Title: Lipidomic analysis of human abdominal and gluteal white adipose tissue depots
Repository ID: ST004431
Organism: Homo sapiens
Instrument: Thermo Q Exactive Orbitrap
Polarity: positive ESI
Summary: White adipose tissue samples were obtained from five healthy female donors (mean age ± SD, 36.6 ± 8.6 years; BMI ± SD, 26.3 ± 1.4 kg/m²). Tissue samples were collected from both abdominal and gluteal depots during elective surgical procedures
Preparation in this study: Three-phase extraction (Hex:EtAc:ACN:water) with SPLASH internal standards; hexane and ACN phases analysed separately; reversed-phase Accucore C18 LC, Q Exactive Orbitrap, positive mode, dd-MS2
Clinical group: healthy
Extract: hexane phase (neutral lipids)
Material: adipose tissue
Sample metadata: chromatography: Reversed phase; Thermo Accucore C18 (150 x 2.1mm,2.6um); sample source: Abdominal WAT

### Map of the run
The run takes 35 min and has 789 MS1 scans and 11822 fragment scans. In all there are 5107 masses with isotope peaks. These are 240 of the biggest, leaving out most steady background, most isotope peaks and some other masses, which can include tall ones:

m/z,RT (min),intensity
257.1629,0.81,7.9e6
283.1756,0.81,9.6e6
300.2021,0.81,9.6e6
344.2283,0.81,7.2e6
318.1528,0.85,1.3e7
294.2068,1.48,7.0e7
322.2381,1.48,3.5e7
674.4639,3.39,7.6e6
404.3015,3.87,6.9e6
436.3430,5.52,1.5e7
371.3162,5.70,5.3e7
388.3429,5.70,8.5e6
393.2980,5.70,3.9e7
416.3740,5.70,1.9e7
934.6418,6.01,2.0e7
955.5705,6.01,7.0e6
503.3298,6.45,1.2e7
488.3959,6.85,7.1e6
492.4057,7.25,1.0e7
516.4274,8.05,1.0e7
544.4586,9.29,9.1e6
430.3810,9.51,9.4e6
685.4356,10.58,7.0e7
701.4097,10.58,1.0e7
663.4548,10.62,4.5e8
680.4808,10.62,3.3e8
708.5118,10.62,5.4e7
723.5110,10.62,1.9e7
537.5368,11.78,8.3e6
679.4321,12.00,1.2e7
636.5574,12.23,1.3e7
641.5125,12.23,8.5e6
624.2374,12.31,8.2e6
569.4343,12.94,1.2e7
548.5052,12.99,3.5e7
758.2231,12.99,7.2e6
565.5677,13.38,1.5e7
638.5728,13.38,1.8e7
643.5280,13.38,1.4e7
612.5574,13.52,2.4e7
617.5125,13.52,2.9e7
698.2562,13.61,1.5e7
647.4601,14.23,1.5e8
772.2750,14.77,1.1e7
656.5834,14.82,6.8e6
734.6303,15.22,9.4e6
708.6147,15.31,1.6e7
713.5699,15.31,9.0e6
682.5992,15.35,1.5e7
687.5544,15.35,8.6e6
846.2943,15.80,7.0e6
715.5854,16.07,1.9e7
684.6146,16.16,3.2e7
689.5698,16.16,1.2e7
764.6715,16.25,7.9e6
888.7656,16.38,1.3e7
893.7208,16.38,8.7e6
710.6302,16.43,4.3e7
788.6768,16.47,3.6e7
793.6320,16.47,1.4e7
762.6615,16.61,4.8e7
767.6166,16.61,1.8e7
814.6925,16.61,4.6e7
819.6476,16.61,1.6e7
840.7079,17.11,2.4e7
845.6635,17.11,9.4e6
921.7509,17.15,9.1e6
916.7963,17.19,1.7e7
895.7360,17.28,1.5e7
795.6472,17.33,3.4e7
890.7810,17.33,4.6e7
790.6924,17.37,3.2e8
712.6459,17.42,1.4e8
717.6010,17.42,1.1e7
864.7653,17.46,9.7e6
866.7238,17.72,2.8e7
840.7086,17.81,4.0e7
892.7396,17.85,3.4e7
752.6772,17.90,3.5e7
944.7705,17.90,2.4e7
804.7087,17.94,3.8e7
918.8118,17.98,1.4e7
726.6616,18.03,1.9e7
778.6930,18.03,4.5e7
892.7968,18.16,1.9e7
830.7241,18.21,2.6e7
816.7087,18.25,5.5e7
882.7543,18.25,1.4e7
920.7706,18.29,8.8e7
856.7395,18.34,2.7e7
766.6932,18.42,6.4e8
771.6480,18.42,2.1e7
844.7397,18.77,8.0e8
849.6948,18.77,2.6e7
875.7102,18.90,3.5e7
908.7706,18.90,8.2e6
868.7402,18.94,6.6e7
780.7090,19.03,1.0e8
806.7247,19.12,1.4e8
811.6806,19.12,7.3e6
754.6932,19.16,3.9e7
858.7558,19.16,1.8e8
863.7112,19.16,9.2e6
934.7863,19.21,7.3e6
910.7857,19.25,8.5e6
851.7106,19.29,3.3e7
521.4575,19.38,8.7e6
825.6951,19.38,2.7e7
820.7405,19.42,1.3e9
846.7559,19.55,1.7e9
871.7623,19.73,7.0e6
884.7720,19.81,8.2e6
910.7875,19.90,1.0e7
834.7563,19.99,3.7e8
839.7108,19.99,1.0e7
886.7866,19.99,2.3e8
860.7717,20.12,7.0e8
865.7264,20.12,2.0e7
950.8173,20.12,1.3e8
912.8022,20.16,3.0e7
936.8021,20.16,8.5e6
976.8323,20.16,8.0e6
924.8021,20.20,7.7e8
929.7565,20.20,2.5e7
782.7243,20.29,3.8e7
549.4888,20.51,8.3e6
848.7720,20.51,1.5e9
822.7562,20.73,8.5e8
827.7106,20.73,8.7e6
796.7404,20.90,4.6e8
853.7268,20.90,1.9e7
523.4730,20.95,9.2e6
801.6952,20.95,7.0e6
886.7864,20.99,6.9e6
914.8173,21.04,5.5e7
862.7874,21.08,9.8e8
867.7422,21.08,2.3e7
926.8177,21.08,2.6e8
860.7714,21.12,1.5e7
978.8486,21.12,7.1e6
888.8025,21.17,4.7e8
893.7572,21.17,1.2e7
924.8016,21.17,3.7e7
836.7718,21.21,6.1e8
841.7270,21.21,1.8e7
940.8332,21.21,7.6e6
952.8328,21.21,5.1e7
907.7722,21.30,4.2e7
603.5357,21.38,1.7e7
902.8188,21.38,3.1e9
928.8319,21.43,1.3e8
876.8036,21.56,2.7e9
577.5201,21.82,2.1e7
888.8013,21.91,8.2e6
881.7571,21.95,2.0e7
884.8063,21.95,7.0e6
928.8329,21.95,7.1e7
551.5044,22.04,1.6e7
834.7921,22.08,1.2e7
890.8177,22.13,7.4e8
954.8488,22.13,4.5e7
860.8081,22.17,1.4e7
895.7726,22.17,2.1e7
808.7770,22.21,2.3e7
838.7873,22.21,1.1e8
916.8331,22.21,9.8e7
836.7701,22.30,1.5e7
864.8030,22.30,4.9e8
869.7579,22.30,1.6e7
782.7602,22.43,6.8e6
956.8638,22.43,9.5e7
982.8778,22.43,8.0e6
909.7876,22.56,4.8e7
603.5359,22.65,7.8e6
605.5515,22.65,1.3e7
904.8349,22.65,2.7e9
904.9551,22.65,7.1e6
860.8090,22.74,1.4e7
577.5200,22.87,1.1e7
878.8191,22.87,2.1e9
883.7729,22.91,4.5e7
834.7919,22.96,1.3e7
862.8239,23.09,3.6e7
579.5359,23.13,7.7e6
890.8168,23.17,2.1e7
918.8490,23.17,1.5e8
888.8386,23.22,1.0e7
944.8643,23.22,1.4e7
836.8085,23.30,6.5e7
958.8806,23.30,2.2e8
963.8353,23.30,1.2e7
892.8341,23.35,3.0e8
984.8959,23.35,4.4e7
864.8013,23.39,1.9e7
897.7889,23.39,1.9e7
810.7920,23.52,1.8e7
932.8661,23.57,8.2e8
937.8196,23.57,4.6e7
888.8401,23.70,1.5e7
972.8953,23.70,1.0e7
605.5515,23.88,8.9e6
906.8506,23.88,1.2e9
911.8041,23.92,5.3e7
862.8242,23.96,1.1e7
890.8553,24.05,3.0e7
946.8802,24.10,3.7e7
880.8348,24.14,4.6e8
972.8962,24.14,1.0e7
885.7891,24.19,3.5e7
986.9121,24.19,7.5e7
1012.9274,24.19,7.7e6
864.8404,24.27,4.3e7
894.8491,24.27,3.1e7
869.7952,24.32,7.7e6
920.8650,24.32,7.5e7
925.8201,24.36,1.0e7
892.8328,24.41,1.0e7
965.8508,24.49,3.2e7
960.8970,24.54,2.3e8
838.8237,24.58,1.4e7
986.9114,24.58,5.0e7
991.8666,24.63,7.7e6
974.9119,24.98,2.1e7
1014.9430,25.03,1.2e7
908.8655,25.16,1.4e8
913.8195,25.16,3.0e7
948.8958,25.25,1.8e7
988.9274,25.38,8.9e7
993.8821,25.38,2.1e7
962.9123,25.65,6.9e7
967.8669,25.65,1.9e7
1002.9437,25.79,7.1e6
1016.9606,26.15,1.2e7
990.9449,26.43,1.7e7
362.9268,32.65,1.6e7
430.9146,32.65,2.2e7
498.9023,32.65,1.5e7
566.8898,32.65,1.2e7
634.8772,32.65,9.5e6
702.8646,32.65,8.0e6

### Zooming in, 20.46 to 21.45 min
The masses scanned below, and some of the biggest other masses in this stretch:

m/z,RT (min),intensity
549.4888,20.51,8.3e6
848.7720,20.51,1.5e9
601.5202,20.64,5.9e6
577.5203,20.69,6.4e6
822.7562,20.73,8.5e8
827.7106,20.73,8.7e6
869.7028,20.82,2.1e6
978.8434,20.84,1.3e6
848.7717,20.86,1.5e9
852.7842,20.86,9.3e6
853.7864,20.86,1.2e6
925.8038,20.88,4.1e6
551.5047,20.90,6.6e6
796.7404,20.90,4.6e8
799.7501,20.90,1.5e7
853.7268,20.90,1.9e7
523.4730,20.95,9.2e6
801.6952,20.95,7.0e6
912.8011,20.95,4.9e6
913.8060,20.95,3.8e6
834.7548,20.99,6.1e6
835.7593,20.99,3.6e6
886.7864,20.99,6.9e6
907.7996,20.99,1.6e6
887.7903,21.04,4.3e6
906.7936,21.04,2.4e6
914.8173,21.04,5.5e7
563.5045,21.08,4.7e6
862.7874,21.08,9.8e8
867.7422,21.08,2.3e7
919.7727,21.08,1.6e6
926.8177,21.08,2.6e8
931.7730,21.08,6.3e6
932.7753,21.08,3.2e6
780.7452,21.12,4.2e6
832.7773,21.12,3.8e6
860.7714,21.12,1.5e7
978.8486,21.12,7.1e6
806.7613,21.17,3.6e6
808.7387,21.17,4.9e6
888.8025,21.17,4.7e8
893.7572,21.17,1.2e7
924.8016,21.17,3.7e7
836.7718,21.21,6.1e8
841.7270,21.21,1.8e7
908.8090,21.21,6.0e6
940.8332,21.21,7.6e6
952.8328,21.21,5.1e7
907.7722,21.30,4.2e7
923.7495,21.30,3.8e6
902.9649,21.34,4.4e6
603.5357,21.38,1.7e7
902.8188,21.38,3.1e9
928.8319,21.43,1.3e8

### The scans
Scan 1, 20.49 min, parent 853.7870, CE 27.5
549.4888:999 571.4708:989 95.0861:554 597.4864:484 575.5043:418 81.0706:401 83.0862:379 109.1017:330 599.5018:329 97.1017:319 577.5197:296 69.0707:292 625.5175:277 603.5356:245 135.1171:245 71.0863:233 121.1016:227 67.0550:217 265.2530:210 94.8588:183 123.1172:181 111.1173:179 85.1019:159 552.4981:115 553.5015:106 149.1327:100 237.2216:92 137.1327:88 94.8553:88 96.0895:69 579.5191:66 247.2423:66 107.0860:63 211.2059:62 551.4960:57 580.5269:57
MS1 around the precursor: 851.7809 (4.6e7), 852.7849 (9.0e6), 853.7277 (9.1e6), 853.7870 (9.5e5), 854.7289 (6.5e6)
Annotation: Fragments with one fitting formula: 111.1173 C8H15+, 109.1017 C8H13+, 107.0860 C8H11+, 97.1017 C7H13+, 95.0861 C7H11+, 85.1019 C6H13+, 83.0862 C6H11+, 81.0706 C6H9+, 71.0863 C5H11+, 69.0707 C5H9+, 67.0550 C5H7+. The spectrum may be mixed.

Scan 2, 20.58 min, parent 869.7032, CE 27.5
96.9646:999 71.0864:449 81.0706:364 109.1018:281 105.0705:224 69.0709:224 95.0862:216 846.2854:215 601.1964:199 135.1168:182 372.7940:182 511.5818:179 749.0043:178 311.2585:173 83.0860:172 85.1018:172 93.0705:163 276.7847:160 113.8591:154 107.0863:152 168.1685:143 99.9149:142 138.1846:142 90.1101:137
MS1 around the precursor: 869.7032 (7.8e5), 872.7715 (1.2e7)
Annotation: Fragments with one fitting formula: 109.1018 C8H13+, 107.0863 C8H11+, 105.0705 C8H9+, 95.0862 C7H11+, 93.0705 C7H9+, 85.1018 C6H13+, 83.0860 C6H11+, 81.0706 C6H9+, 71.0864 C5H11+.

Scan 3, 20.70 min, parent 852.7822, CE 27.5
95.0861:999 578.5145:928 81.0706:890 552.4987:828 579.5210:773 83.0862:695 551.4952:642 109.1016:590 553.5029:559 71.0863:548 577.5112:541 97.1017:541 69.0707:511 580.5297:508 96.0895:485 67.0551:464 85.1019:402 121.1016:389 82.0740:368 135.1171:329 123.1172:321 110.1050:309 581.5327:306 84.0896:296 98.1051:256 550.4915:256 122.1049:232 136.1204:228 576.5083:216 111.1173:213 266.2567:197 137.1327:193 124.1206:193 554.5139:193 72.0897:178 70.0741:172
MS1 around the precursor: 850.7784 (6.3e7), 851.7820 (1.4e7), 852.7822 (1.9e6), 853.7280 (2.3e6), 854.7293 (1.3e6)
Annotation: Fragments with one fitting formula: 111.1173 C8H15+, 109.1016 C8H13+, 97.1017 C7H13+, 95.0861 C7H11+, 85.1019 C6H13+, 83.0862 C6H11+, 81.0706 C6H9+, 71.0863 C5H11+, 69.0707 C5H9+, 67.0551 C5H7+.

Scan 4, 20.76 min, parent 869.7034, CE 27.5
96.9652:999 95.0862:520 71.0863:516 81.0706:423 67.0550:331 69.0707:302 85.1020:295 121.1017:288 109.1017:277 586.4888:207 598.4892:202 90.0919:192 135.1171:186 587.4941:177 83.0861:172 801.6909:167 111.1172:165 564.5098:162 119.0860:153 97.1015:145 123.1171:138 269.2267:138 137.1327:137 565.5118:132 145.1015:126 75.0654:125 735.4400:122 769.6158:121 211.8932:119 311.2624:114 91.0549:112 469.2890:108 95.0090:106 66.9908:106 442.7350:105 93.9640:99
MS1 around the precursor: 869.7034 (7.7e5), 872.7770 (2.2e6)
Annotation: Fragments with one fitting formula: 145.1015 C11H13+, 119.0860 C9H11+, 111.1172 C8H15+, 109.1017 C8H13+, 97.1015 C7H13+, 95.0862 C7H11+, 91.0549 C7H7+, 90.0919 C4H12NO+, 85.1020 C6H13+, 83.0861 C6H11+, 81.0706 C6H9+, 71.0863 C5H11+, 69.0707 C5H9+, 67.0550 C5H7+.

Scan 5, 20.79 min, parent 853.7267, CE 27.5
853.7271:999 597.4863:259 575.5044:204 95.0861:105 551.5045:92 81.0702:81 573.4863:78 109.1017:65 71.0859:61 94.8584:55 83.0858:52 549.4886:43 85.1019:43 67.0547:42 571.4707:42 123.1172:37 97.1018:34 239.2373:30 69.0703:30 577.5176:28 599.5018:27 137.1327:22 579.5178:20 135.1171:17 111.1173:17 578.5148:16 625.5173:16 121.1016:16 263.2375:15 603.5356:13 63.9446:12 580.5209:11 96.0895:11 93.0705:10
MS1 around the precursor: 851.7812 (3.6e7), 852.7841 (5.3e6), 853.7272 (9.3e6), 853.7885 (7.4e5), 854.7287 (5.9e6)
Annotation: Tentative composition C53H98NaO6+.
Fragment ions: m/z 67.0547 C5H7+; m/z 69.0703 C5H9+; m/z 71.0859 C5H11+; m/z 81.0702 C6H9+; m/z 83.0858 C6H11+; m/z 85.1019 C6H13+; m/z 93.0705 C7H9+; m/z 95.0861 C7H11+; m/z 97.1018 C7H13+; m/z 109.1017 C8H13+; m/z 111.1173 C8H15+; m/z 239.2373 C16H31O+; m/z 263.2375 C18H31O+; m/z 571.4707 C35H64NaO4+; m/z 573.4863 C35H66NaO4+; m/z 577.5176 C35H70NaO4+; m/z 597.4863 C37H66NaO4+; m/z 599.5018 C37H68NaO4+; m/z 625.5173 C39H70NaO4+; m/z 853.7271 C53H98NaO6+ precursor

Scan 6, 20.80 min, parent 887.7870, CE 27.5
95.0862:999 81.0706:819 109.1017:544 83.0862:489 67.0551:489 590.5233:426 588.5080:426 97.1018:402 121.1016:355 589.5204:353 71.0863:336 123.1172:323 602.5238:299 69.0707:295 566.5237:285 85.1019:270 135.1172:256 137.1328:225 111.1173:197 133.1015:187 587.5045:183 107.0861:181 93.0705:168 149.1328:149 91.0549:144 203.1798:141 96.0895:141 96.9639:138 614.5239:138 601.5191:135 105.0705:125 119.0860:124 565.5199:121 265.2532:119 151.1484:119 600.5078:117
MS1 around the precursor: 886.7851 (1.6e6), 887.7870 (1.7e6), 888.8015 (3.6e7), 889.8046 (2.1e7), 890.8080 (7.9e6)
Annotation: Tentative composition C56H104NO6+.

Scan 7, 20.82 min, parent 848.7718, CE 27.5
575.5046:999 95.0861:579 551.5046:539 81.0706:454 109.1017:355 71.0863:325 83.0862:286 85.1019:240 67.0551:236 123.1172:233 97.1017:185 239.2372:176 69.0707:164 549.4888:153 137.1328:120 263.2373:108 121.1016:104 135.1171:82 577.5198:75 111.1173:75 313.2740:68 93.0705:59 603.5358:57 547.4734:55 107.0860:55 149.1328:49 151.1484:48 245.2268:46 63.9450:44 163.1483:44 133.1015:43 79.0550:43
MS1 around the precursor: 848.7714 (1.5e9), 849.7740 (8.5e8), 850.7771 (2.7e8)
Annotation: Comes out with scan 5, and together they fit one molecule, C53H98O6, as [M+Na]+ there and [M+NH4]+ here. Level 3: TG 50:2 | C53H98O6 | [M+NH4]+.
Fragment ions: m/z 67.0551 C5H7+; m/z 69.0707 C5H9+; m/z 71.0863 C5H11+; m/z 79.0550 C6H7+; m/z 81.0706 C6H9+; m/z 83.0862 C6H11+; m/z 85.1019 C6H13+; m/z 93.0705 C7H9+; m/z 95.0861 C7H11+; m/z 97.1017 C7H13+; m/z 107.0860 C8H11+; m/z 109.1017 C8H13+; m/z 111.1173 C8H15+; m/z 133.1015 C10H13+; m/z 151.1484 C11H19+; m/z 163.1483 C12H19+; m/z 239.2372 C16H31O+; m/z 245.2268 C18H29+; m/z 263.2373 C18H31O+; m/z 547.4734 C35H63O4+; m/z 549.4888 C35H65O4+; m/z 551.5046 C35H67O4+; m/z 575.5046 C37H67O4+; m/z 577.5198 C37H69O4+; m/z 603.5358 C39H71O4+

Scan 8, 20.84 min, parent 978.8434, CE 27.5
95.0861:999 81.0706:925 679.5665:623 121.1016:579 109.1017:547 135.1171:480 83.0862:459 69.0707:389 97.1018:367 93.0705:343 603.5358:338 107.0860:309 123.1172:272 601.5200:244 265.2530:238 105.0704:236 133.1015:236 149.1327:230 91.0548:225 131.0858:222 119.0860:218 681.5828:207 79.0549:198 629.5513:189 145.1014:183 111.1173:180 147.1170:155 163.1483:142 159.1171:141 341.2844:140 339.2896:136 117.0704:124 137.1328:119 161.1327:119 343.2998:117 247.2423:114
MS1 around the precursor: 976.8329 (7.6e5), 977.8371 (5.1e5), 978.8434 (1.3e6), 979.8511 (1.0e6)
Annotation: Tentative composition C63H110NO6+.

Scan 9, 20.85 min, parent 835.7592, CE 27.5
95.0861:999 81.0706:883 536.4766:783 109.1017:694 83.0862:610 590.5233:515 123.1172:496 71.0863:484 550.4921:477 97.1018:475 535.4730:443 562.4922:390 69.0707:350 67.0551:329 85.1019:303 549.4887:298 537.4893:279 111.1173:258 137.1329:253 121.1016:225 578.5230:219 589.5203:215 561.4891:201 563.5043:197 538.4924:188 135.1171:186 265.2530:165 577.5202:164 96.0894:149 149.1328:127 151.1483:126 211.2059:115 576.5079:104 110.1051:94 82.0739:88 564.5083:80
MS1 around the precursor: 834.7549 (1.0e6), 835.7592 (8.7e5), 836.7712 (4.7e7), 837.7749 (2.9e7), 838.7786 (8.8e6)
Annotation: Tentative composition C52H100NO6+.

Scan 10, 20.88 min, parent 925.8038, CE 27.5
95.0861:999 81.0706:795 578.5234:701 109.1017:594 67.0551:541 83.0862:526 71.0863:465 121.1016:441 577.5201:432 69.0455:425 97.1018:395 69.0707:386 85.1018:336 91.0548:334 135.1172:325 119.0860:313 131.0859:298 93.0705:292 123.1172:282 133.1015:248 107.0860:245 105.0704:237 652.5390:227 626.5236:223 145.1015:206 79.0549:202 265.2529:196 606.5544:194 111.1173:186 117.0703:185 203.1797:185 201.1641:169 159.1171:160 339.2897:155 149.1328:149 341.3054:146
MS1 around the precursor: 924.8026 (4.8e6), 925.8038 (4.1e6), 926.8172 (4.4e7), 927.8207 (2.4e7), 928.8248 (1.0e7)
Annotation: Tentative composition C59H106NO6+.

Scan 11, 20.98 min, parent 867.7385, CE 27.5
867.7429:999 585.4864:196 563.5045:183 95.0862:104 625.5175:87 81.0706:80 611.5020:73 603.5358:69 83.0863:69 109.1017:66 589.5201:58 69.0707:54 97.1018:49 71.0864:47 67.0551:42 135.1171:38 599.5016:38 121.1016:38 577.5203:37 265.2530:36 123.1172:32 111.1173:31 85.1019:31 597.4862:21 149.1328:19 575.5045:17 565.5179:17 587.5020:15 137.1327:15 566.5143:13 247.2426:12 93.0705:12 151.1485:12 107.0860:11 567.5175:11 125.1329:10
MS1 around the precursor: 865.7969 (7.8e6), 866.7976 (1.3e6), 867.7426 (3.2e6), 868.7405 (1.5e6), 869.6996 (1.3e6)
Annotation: Tentative composition C54H100NaO6+.
Fragment ions: m/z 67.0551 C5H7+; m/z 69.0707 C5H9+; m/z 71.0864 C5H11+; m/z 81.0706 C6H9+; m/z 83.0863 C6H11+; m/z 85.1019 C6H13+; m/z 93.0705 C7H9+; m/z 95.0862 C7H11+; m/z 97.1018 C7H13+; m/z 107.0860 C8H11+; m/z 109.1017 C8H13+; m/z 111.1173 C8H15+; m/z 125.1329 C9H17+; m/z 151.1485 C11H19+; m/z 247.2426 C18H31+; m/z 265.2530 C18H33O+; m/z 565.5179 C34H70NaO4+; m/z 567.5175 C39H67O2+; m/z 585.4864 C36H66NaO4+; m/z 587.5020 C36H68NaO4+; m/z 597.4862 C37H66NaO4+; m/z 599.5016 C37H68NaO4+; m/z 611.5020 C38H68NaO4+; m/z 625.5175 C39H70NaO4+; m/z 867.7429 C54H100NaO6+ precursor

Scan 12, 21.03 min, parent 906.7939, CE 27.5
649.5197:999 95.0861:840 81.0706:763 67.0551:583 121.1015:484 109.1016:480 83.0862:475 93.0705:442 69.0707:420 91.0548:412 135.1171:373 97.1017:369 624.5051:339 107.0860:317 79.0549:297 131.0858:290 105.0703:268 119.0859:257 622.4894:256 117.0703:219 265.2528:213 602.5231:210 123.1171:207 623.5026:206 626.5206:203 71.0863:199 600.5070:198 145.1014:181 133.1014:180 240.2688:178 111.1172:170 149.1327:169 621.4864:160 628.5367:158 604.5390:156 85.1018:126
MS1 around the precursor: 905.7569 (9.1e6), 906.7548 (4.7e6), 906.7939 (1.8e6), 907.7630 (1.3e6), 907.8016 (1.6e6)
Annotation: Tentative composition C57H105NNaO5+. Another ion of the same compound would help confirm this. Estimated probability 0.87. The spectrum may be mixed.
Fragment ions: m/z 67.0551 C5H7+; m/z 69.0707 C5H9+; m/z 71.0863 C5H11+; m/z 79.0549 C6H7+; m/z 81.0706 C6H9+; m/z 83.0862 C6H11+; m/z 85.1018 C6H13+; m/z 91.0548 C7H7+; m/z 93.0705 C7H9+; m/z 95.0861 C7H11+; m/z 97.1017 C7H13+; m/z 105.0703 C8H9+; m/z 107.0860 C8H11+; m/z 109.1016 C8H13+; m/z 111.1172 C8H15+; m/z 117.0703 C9H9+; m/z 119.0859 C9H11+; m/z 131.0858 C10H11+; m/z 133.1014 C10H13+; m/z 145.1014 C11H13+; m/z 240.2688 C16H34N+; m/z 621.4864 C39H66NaO4+; m/z 623.5026 C39H68NaO4+; m/z 649.5197 C41H70NaO4+

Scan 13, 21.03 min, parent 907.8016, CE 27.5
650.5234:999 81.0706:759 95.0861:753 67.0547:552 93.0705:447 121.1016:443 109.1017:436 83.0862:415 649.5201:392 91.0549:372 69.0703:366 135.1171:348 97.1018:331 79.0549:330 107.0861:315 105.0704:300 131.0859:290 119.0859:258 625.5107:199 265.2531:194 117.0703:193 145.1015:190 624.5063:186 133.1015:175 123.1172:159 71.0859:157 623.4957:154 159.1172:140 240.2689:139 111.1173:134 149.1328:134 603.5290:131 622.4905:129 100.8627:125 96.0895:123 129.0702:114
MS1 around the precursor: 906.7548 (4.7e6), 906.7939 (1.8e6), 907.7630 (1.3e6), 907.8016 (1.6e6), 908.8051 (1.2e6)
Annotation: Fragments with one fitting formula: 159.1172 C12H15+, 145.1015 C11H13+, 133.1015 C10H13+, 131.0859 C10H11+, 129.0702 C10H9+, 119.0859 C9H11+, 117.0703 C9H9+, 111.1173 C8H15+, 109.1017 C8H13+, 107.0861 C8H11+, 105.0704 C8H9+, 97.1018 C7H13+, 95.0861 C7H11+, 93.0705 C7H9+, 91.0549 C7H7+, 83.0862 C6H11+, 81.0706 C6H9+, 79.0549 C6H7+, 71.0859 C5H11+, 69.0703 C5H9+, 67.0547 C5H7+.

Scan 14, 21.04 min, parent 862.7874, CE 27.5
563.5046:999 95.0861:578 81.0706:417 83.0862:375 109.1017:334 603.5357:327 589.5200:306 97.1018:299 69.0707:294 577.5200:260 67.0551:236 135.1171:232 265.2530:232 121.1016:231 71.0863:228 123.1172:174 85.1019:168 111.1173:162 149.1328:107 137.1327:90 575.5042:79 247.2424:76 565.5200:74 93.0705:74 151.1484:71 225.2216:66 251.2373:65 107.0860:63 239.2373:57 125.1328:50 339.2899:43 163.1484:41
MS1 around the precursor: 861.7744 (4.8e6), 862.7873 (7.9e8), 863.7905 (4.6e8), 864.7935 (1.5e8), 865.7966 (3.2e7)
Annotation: triacylglycerol; TG 51:2; C54H100O6; [M+NH4]+.
Fragment ions: m/z 67.0551 C5H7+; m/z 69.0707 C5H9+; m/z 71.0863 C5H11+; m/z 81.0706 C6H9+; m/z 83.0862 C6H11+; m/z 85.1019 C6H13+; m/z 93.0705 C7H9+; m/z 95.0861 C7H11+; m/z 97.1018 C7H13+; m/z 107.0860 C8H11+; m/z 109.1017 C8H13+; m/z 111.1173 C8H15+; m/z 125.1328 C9H17+; m/z 151.1484 C11H19+; m/z 163.1484 C12H19+; m/z 225.2216 C15H29O+; m/z 239.2373 C16H31O+; m/z 247.2424 C18H31+; m/z 251.2373 C17H31O+; m/z 265.2530 C18H33O+; m/z 339.2899 C21H39O3+; m/z 563.5046 C36H67O4+; m/z 565.5200 C36H69O4+; m/z 575.5042 C37H67O4+; m/z 577.5200 C37H69O4+; m/z 589.5200 C38H69O4+; m/z 603.5357 C39H71O4+

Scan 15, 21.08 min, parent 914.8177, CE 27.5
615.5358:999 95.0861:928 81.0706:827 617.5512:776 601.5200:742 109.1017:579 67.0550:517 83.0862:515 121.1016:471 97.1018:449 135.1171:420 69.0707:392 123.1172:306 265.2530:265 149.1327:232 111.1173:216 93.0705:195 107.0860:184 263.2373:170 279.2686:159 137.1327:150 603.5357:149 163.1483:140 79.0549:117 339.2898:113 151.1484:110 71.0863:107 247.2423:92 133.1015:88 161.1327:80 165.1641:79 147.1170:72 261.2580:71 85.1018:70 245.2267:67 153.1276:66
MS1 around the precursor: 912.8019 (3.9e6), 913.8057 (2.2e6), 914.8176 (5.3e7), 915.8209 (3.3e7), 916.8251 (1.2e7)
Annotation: triacylglycerol; TG 55:4; C58H104O6; [M+NH4]+.
Fragment ions: m/z 67.0550 C5H7+; m/z 69.0707 C5H9+; m/z 71.0863 C5H11+; m/z 79.0549 C6H7+; m/z 81.0706 C6H9+; m/z 83.0862 C6H11+; m/z 85.1018 C6H13+; m/z 93.0705 C7H9+; m/z 95.0861 C7H11+; m/z 97.1018 C7H13+; m/z 107.0860 C8H11+; m/z 109.1017 C8H13+; m/z 111.1173 C8H15+; m/z 133.1015 C10H13+; m/z 147.1170 C11H15+; m/z 151.1484 C11H19+; m/z 153.1276 C10H17O+; m/z 161.1327 C12H17+; m/z 163.1483 C12H19+; m/z 165.1641 C12H21+; m/z 245.2267 C18H29+; m/z 247.2423 C18H31+; m/z 261.2580 C19H33+; m/z 263.2373 C18H31O+; m/z 265.2530 C18H33O+; m/z 279.2686 C19H35O+; m/z 339.2898 C21H39O3+; m/z 601.5200 C39H69O4+; m/z 603.5357 C39H71O4+; m/z 615.5358 C40H71O4+; m/z 617.5512 C40H73O4+

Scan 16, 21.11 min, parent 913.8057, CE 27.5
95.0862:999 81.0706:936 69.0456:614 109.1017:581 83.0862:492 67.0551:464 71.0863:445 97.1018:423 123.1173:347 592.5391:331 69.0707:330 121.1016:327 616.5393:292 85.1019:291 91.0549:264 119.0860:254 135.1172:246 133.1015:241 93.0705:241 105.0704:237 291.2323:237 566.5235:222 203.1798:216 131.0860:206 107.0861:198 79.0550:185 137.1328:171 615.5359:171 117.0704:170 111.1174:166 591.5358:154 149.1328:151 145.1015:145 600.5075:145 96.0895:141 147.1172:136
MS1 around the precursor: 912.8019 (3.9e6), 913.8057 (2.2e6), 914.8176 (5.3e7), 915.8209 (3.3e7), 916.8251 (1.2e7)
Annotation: Tentative composition C58H106NO6+.

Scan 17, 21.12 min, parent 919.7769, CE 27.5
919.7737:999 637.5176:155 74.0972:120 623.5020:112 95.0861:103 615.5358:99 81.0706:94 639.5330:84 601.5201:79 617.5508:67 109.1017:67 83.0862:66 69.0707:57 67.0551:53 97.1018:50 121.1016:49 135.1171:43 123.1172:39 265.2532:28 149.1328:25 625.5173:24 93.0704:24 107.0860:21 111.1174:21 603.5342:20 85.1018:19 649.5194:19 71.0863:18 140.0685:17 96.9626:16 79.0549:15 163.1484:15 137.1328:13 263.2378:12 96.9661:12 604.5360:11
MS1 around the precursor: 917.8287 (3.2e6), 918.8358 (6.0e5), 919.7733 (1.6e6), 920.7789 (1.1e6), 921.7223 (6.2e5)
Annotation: Comes out with scan 15, and together they fit one molecule, C58H104O6, as [M+NH4]+ there and [M+Na]+ here. The ion is then C58H104NaO6+.
Fragment ions: m/z 67.0551 C5H7+; m/z 69.0707 C5H9+; m/z 71.0863 C5H11+; m/z 79.0549 C6H7+; m/z 81.0706 C6H9+; m/z 83.0862 C6H11+; m/z 85.1018 C6H13+; m/z 93.0704 C7H9+; m/z 95.0861 C7H11+; m/z 97.1018 C7H13+; m/z 107.0860 C8H11+; m/z 109.1017 C8H13+; m/z 111.1174 C8H15+; m/z 163.1484 C12H19+; m/z 263.2378 C18H31O+; m/z 265.2532 C18H33O+; m/z 603.5342 C37H72NaO4+; m/z 617.5508 C38H74NaO4+; m/z 623.5020 C39H68NaO4+; m/z 625.5173 C39H70NaO4+; m/z 637.5176 C40H70NaO4+; m/z 639.5330 C40H72NaO4+; m/z 649.5194 C41H70NaO4+; m/z 919.7737 C58H104NaO6+ precursor

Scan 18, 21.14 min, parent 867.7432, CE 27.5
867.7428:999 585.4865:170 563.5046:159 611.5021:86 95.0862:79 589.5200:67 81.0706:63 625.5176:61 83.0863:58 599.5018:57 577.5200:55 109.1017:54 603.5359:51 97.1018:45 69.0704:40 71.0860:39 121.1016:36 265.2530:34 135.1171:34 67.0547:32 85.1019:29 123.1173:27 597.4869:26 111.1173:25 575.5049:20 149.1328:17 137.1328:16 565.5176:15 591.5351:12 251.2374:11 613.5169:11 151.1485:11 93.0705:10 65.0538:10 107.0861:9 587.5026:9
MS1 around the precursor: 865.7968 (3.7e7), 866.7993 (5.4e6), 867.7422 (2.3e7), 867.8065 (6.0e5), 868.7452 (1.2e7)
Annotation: Elutes with scan 14, and the two masses fit one molecule, C54H100O6, as [M+NH4]+ there and [M+Na]+ here. So this ion is probably C54H100NaO6+.
Fragment ions: m/z 67.0547 C5H7+; m/z 69.0704 C5H9+; m/z 71.0860 C5H11+; m/z 81.0706 C6H9+; m/z 83.0863 C6H11+; m/z 85.1019 C6H13+; m/z 93.0705 C7H9+; m/z 95.0862 C7H11+; m/z 97.1018 C7H13+; m/z 107.0861 C8H11+; m/z 109.1017 C8H13+; m/z 111.1173 C8H15+; m/z 151.1485 C11H19+; m/z 251.2374 C17H31O+; m/z 265.2530 C18H33O+; m/z 565.5176 C34H70NaO4+; m/z 585.4865 C36H66NaO4+; m/z 587.5026 C36H68NaO4+; m/z 591.5351 C36H72NaO4+; m/z 597.4869 C37H66NaO4+; m/z 599.5018 C37H68NaO4+; m/z 611.5021 C38H68NaO4+; m/z 625.5176 C39H70NaO4+; m/z 867.7428 C54H100NaO6+ precursor

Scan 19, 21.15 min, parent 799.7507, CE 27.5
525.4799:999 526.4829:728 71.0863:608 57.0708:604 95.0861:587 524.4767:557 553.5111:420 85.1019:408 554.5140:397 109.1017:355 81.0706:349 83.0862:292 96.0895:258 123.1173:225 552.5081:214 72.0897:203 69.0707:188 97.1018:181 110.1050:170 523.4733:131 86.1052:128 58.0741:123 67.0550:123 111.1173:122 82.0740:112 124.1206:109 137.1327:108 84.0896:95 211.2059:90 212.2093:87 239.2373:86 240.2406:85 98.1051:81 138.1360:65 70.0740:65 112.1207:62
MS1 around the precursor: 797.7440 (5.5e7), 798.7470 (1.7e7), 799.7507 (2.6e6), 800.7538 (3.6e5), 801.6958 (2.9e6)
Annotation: Fragments with one fitting formula: 111.1173 C8H15+, 109.1017 C8H13+, 97.1018 C7H13+, 95.0861 C7H11+, 85.1019 C6H13+, 83.0862 C6H11+, 81.0706 C6H9+, 71.0863 C5H11+, 69.0707 C5H9+, 67.0550 C5H7+.

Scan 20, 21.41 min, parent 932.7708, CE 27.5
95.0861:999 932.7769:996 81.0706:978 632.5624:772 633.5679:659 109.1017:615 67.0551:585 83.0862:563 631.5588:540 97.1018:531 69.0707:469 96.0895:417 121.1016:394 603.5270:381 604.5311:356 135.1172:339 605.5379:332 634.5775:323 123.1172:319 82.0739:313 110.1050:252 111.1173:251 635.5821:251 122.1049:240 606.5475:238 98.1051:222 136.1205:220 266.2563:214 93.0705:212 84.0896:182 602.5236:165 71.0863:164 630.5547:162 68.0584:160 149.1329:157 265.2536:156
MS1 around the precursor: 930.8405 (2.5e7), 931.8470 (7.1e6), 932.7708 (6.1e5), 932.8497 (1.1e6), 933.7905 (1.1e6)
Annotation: Fragments with one fitting formula: 111.1173 C8H15+, 109.1017 C8H13+, 97.1018 C7H13+, 95.0861 C7H11+, 93.0705 C7H9+, 83.0862 C6H11+, 81.0706 C6H9+, 71.0863 C5H11+, 69.0707 C5H9+, 67.0551 C5H7+. The spectrum may be mixed.

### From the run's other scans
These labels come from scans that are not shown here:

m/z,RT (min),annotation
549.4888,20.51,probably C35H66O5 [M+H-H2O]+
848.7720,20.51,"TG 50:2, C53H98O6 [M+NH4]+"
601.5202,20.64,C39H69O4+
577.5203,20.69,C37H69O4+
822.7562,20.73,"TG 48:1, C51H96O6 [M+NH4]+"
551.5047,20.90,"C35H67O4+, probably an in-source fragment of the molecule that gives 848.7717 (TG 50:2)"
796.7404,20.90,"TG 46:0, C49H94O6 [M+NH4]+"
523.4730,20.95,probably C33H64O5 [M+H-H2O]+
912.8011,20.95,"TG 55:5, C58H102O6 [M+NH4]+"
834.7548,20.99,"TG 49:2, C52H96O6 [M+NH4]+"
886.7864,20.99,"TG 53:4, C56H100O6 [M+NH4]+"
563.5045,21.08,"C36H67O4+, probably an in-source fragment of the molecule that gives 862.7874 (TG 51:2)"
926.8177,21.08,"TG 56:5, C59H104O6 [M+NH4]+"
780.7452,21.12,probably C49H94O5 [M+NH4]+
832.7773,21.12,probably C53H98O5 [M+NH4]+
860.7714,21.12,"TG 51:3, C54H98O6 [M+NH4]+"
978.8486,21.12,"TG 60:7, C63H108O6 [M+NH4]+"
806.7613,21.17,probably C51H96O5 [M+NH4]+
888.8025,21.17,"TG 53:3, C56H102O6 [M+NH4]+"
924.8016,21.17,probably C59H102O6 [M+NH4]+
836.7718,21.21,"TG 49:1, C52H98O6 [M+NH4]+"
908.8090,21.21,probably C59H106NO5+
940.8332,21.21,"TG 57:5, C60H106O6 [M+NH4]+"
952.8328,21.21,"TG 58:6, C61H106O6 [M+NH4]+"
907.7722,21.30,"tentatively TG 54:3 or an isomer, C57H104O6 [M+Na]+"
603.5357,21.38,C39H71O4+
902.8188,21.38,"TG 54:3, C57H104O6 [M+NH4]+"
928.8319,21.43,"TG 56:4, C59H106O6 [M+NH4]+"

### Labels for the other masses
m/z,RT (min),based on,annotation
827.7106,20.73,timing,probably [M+Na]+ of the molecule that gives 822.7562 (TG 48:1)
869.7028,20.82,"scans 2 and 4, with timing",probably [M+K]+ of the molecule that gives 848.7717 (TG 50:2)
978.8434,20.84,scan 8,perhaps an isotope peak of C63H110NO6+
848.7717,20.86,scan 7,"TG 50:2, C53H98O6 [M+NH4]+"
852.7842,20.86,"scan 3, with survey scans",probably an isotope peak of 848.7717
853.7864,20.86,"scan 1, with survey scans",probably an isotope peak of 848.7717
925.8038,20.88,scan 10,perhaps an isotope peak of C59H106NO6+
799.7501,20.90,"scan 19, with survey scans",probably an isotope peak of 796.7404
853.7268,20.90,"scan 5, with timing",probably [M+Na]+ of the molecule that gives 848.7717 (TG 50:2)
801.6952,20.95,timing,probably [M+Na]+ of the molecule that gives 796.7404 (TG 46:0)
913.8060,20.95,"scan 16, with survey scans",probably an isotope peak of 912.8011
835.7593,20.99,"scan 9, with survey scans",probably an isotope peak of 834.7548
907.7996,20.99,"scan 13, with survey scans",probably an isotope peak of 906.7936
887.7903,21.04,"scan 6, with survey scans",probably an isotope peak of 886.7864
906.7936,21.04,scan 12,tentatively C57H105NNaO5+ (the spectrum may be mixed)
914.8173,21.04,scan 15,"TG 55:4, C58H104O6 [M+NH4]+"
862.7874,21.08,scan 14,"TG 51:2, C54H100O6 [M+NH4]+"
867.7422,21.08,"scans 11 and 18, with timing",probably [M+Na]+ of the molecule that gives 862.7874 (TG 51:2)
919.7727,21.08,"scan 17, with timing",probably [M+Na]+ of the molecule that gives 914.8173 (TG 55:4)
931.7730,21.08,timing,probably [M+Na]+ of the molecule that gives 926.8177 (TG 56:5)
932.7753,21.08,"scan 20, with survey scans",probably an isotope peak of 931.7730
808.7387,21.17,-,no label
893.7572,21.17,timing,probably [M+Na]+ of the molecule that gives 888.8025 (TG 53:3)
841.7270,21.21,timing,probably [M+Na]+ of the molecule that gives 836.7718 (TG 49:1)
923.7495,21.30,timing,probably [M+K]+ of the molecule that gives 907.7722 (tentatively TG 54:3 or an isomer)
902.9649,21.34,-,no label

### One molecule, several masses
- At 20.73 min, 2 masses probably come from one molecule, TG 48:1 (C51H96O6): 822.7562 [M+NH4]+ and 827.7106 [M+Na]+.
- At 20.86 min, 4 masses probably come from one molecule, TG 50:2 (C53H98O6): 848.7717 [M+NH4]+, 853.7268 [M+Na]+, 869.7028 [M+K]+ and 551.5047 fragment.
- At 20.90 min, 2 masses probably come from one molecule, TG 46:0 (C49H94O6): 796.7404 [M+NH4]+ and 801.6952 [M+Na]+.
- At 21.04 min, 2 masses probably come from one molecule, TG 55:4 (C58H104O6): 914.8173 [M+NH4]+ and 919.7727 [M+Na]+.
- At 21.08 min, 3 masses probably come from one molecule, TG 51:2 (C54H100O6): 862.7874 [M+NH4]+, 867.7422 [M+Na]+ and 563.5045 fragment.
- At 21.08 min, 2 masses probably come from one molecule, TG 56:5 (C59H104O6): 926.8177 [M+NH4]+ and 931.7730 [M+Na]+.
- At 21.17 min, 2 masses probably come from one molecule, TG 53:3 (C56H102O6): 888.8025 [M+NH4]+ and 893.7572 [M+Na]+.
- At 21.21 min, 2 masses probably come from one molecule, TG 49:1 (C52H98O6): 836.7718 [M+NH4]+ and 841.7270 [M+Na]+.
- At 21.30 min, 2 masses probably come from one molecule, tentatively TG 54:3 or an isomer (C57H104O6): 907.7722 [M+Na]+ and 923.7495 [M+K]+.